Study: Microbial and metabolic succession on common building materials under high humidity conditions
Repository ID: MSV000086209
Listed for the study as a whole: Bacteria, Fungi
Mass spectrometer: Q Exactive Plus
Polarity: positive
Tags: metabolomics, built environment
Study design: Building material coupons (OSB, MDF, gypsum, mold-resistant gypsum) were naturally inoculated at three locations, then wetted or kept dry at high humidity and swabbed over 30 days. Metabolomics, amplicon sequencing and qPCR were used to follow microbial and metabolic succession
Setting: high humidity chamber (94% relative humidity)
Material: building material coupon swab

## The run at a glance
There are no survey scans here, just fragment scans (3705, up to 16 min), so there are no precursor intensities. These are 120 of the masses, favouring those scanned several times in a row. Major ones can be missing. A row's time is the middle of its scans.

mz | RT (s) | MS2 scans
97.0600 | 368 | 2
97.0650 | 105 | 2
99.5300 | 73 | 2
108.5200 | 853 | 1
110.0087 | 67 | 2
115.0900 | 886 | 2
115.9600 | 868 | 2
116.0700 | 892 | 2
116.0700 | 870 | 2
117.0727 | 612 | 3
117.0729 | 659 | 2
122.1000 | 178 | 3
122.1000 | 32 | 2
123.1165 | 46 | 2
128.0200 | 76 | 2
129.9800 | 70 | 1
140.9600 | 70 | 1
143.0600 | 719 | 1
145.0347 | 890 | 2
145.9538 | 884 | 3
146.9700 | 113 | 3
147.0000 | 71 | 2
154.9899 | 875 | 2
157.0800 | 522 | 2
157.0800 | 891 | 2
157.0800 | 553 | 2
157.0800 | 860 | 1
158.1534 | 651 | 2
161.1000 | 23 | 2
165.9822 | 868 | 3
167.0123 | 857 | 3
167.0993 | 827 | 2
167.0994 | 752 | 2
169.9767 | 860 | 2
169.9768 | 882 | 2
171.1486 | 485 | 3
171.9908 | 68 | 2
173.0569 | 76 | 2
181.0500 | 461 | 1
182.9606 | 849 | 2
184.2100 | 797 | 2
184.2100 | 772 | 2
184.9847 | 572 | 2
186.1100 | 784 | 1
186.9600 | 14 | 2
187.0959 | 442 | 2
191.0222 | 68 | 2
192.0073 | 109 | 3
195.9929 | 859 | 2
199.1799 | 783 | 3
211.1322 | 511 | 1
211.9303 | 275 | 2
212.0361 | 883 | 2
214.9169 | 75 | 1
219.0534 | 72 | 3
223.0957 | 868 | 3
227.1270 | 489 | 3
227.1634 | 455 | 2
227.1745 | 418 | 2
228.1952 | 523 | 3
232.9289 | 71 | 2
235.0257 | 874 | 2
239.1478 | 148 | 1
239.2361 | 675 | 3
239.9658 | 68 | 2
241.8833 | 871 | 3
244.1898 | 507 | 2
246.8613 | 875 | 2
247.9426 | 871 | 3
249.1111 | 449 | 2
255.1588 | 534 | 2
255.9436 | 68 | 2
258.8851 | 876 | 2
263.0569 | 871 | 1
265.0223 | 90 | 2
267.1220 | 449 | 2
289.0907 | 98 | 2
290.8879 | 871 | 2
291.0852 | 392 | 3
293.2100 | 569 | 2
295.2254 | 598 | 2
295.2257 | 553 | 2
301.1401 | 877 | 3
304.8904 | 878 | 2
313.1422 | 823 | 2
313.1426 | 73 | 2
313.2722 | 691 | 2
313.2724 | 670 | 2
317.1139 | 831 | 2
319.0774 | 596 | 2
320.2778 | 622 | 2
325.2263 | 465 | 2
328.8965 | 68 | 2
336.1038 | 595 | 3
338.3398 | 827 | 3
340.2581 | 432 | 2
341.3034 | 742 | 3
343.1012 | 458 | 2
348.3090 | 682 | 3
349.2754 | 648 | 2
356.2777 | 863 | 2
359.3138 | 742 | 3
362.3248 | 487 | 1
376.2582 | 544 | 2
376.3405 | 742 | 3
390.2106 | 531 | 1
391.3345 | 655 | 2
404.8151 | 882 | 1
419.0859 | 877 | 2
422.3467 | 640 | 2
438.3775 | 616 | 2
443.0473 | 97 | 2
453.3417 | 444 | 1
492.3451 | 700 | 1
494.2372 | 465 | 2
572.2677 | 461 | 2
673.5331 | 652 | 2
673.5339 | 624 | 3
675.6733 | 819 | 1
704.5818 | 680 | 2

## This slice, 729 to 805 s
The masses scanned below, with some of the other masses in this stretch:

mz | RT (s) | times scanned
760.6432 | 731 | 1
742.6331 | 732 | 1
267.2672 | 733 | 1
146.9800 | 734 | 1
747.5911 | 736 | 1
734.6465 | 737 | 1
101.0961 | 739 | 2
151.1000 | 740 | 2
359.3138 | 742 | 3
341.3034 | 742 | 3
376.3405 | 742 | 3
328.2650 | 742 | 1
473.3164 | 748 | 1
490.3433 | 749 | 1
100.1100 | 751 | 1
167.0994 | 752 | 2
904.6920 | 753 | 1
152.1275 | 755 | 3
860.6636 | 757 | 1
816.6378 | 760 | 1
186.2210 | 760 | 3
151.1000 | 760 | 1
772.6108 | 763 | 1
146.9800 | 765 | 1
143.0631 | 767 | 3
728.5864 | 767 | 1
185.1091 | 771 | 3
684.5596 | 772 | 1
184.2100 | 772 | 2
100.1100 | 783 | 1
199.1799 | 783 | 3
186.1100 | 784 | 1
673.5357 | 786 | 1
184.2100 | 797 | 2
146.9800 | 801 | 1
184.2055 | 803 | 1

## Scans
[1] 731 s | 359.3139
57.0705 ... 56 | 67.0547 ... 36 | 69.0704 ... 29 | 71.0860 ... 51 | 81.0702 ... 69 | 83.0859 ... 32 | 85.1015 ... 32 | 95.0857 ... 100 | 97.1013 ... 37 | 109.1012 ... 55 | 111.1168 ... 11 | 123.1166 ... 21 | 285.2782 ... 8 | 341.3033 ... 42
C21H42O4, seen as [M+H]+: MG 18:0. The spectrum gives chain length, not branching or attachment site.
Annotated peaks: m/z 57.0705 C4H9+; m/z 67.0547 C5H7+; m/z 69.0704 C5H9+; m/z 71.0860 C5H11+; m/z 81.0702 C6H9+; m/z 83.0859 C6H11+; m/z 85.1015 C6H13+; m/z 95.0857 C7H11+; m/z 97.1013 C7H13+; m/z 109.1012 C8H13+; m/z 111.1168 C8H15+; m/z 123.1166 C9H15+; m/z 285.2782 C18H37O2+ (C3H6O2 lost); m/z 341.3033 C21H41O3+ (H2O lost)

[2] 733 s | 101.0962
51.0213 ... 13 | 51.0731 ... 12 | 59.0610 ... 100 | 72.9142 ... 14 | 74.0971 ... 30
Best ion formula, uncertain: C6H13O+. Some main peaks are unassigned, so the spectrum may be mixed.

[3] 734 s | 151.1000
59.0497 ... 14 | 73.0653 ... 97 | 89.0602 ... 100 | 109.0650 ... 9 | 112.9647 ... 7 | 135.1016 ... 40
No annotation.

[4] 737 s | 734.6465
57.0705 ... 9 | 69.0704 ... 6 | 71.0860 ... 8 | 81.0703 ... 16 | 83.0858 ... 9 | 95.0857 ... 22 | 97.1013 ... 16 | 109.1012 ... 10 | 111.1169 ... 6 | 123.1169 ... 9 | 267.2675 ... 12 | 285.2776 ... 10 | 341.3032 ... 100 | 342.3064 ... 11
Comes out with scan 1, and together they fit one molecule, C21H42O4, as [M+H]+ there and [2M+NH4]+ here. That would make the ion C42H88NO8+.
Annotated peaks: m/z 57.0705 C4H9+; m/z 69.0704 C5H9+; m/z 71.0860 C5H11+; m/z 81.0703 C6H9+; m/z 83.0858 C6H11+; m/z 95.0857 C7H11+; m/z 97.1013 C7H13+; m/z 109.1012 C8H13+; m/z 111.1169 C8H15+; m/z 123.1169 C9H15+; m/z 267.2675 C18H35O+; m/z 285.2776 C18H37O2+; m/z 341.3032 C21H41O3+

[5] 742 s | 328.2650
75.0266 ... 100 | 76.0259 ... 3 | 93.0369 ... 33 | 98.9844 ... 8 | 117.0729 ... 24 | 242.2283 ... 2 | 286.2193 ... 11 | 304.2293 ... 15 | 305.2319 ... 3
Mass differences fit C3H6 to 286.2193. Tentative formulas, best first: C19H38NOS+ 0.12.

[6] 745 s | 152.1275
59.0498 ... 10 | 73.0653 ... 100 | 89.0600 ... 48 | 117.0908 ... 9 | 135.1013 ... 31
Likely 2-(2-Ethoxyethoxy)ethanol, CCOCCOCCO (C6H14O3, [M+NH4]+). (p = 0.81).
Structure candidates for C6H14O3 [M+NH4]+, most likely first: 0.81 2-(2-Ethoxyethoxy)ethanol, CCOCCOCCO; 0.19 other
Annotated peaks: m/z 59.0498 C3H7O+; m/z 73.0653 C4H9O+ (*CCOCC); m/z 89.0600 C4H9O2+; m/z 117.0908 C6H13O2+ (H2O + NH3 lost); m/z 135.1013 C6H15O3+ (NH3 lost)

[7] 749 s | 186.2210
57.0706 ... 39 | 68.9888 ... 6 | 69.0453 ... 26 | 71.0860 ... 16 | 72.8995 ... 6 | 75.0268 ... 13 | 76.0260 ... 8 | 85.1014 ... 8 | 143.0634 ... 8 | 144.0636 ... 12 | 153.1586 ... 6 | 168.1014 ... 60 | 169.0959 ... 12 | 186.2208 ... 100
The ion is C12H28N+.

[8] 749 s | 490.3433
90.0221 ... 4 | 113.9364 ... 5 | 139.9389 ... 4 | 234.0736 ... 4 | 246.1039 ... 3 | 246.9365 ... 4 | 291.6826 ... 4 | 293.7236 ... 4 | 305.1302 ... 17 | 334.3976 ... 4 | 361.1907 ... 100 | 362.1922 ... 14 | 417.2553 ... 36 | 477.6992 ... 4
Best ion formula, uncertain: C29H49NO3P+. (p = 0.52).
Structure candidates for C29H45O3P [M+NH4]+, most likely first: 0.24 CC(C)(C)c1ccc(OP(C)(=O)Oc2ccc(C(C)(C)C)cc2C(C)(C)C)c(C(C)(C)C)c1; 0.07 bis(2,4-ditert-butylphenyl) methyl phosphite, COP(Oc1ccc(C(C)(C)C)cc1C(C)(C)C)Oc1ccc(C(C)(C)C)cc1C(C)(C)C; 0.69 other
Annotated peaks: m/z 305.1302 C17H22O3P+; m/z 361.1907 C21H30O3P+; m/z 417.2553 C25H38O3P+ (C4H11N lost)

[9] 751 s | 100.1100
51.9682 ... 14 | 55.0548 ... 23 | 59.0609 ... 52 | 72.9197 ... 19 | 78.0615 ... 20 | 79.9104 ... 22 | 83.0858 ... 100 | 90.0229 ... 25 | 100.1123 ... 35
The ion is C6H14N+.

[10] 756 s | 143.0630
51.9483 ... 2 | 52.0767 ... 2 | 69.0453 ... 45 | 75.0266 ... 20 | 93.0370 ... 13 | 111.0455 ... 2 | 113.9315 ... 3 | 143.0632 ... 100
C6H11N2S+; most likely C6H10N2S as [M+H]+. No structure assigned. A better scan would help confirm this. (p = 0.74).
Structure candidates for C6H10N2S [M+H]+, most likely first: 0.39 3-imidazol-1-ylpropane-1-thiol, SCCCn1ccnc1; 0.61 other
Annotated peaks: m/z 69.0453 C3H5N2+ (C3H6S lost); m/z 75.0266 C3H7S+ (C3H4N2 lost); m/z 143.0632 precursor

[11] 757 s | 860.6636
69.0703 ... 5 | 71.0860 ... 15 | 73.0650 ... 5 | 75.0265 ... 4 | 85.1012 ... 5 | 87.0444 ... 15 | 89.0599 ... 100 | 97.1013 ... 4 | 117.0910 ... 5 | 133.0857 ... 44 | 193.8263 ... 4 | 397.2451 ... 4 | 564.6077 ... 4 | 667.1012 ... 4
[M+NH4]+ of C44H90O14; a weak lead is CCCCCCCCCCCCCCCCCCOCCOCCOCCOCCOCCOCCOCCOCCOCCOCCOCCOCCOCCO or something close to it. (p = 0.57). Class: Organooxygen compounds.
Annotated peaks: m/z 69.0703 C5H9+; m/z 71.0860 C5H11+; m/z 73.0650 C4H9O+; m/z 85.1012 C6H13+; m/z 87.0444 C4H7O2+; m/z 89.0599 C4H9O2+; m/z 97.1013 C7H13+; m/z 117.0910 C6H13O2+; m/z 133.0857 C6H13O3+

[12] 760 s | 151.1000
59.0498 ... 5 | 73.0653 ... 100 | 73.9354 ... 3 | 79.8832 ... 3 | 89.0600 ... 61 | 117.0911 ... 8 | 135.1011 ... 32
No confident match or formula.

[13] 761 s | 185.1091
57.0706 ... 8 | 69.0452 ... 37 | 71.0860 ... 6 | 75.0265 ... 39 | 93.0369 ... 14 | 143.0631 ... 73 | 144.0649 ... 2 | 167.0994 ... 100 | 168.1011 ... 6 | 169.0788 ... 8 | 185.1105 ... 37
Mass differences fit H2O to 167.0994, C3H6 to 143.0631. Fragments with one fitting formula: 71.0860 C5H11+, 57.0706 C4H9+.

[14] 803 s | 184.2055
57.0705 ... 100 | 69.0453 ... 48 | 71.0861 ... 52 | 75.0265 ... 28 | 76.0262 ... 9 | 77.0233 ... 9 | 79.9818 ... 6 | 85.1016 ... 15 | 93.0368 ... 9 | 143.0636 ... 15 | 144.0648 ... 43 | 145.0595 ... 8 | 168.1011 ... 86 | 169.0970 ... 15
The ion is C12H26N+. Some main peaks are unassigned, so the spectrum may be mixed.

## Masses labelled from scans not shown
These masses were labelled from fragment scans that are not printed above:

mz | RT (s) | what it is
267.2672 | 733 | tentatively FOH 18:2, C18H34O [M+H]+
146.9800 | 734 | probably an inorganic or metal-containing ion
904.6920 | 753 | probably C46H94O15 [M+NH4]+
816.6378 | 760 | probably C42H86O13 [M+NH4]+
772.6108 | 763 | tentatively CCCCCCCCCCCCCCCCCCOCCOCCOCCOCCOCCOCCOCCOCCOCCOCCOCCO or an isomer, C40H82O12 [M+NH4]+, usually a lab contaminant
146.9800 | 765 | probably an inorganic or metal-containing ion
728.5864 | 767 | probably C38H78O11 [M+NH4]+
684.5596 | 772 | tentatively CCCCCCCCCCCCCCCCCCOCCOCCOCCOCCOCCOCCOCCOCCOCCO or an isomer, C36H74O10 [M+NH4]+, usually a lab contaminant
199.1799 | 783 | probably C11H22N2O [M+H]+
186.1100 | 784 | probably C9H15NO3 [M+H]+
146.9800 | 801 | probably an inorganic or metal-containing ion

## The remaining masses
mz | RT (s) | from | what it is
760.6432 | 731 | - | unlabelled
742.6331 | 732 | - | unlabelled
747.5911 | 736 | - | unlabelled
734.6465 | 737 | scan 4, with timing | probably [2M+NH4]+ of the molecule that gives 359.3138 (putatively MG 18:0)
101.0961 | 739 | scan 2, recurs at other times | tentatively C6H13O+ (the spectrum may be mixed) (perhaps background, or a peak's tail)
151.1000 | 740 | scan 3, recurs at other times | unlabelled (perhaps background, or a peak's tail)
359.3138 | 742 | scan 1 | putatively MG 18:0, C21H42O4 [M+H]+
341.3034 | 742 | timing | probably [M+H-H2O]+ of the molecule that gives 359.3138 (putatively MG 18:0)
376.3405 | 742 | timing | probably [M+NH4]+ of the molecule that gives 359.3138 (putatively MG 18:0)
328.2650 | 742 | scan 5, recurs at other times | unlabelled (perhaps background, or a peak's tail)
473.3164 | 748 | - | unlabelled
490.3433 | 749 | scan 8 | tentatively C29H49NO3P+
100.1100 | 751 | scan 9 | probably C6H14N+
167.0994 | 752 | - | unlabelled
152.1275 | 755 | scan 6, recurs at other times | likely 2-(2-Ethoxyethoxy)ethanol, C6H14O3 [M+NH4]+, usually a lab contaminant (perhaps background, or a peak's tail)
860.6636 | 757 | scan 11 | tentatively CCCCCCCCCCCCCCCCCCOCCOCCOCCOCCOCCOCCOCCOCCOCCOCCOCCOCCOCCO or an isomer, C44H90O14 [M+NH4]+, usually a lab contaminant
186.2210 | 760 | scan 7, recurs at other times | probably C12H28N+ (perhaps background, or a peak's tail)
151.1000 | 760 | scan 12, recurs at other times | unlabelled (perhaps background, or a peak's tail)
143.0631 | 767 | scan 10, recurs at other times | probably C6H10N2S [M+H]+ (perhaps background, or a peak's tail)
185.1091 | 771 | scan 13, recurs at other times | unlabelled (perhaps background, or a peak's tail)
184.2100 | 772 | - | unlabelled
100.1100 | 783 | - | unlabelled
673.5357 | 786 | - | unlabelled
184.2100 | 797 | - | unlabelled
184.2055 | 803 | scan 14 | probably C12H26N+ (the spectrum may be mixed)

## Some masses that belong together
- At 742 s, 4 masses probably come from one molecule, putatively MG 18:0 (C21H42O4): 359.3138 [M+H]+, 376.3405 [M+NH4]+, 341.3034 [M+H-H2O]+ and 734.6465 [2M+NH4]+.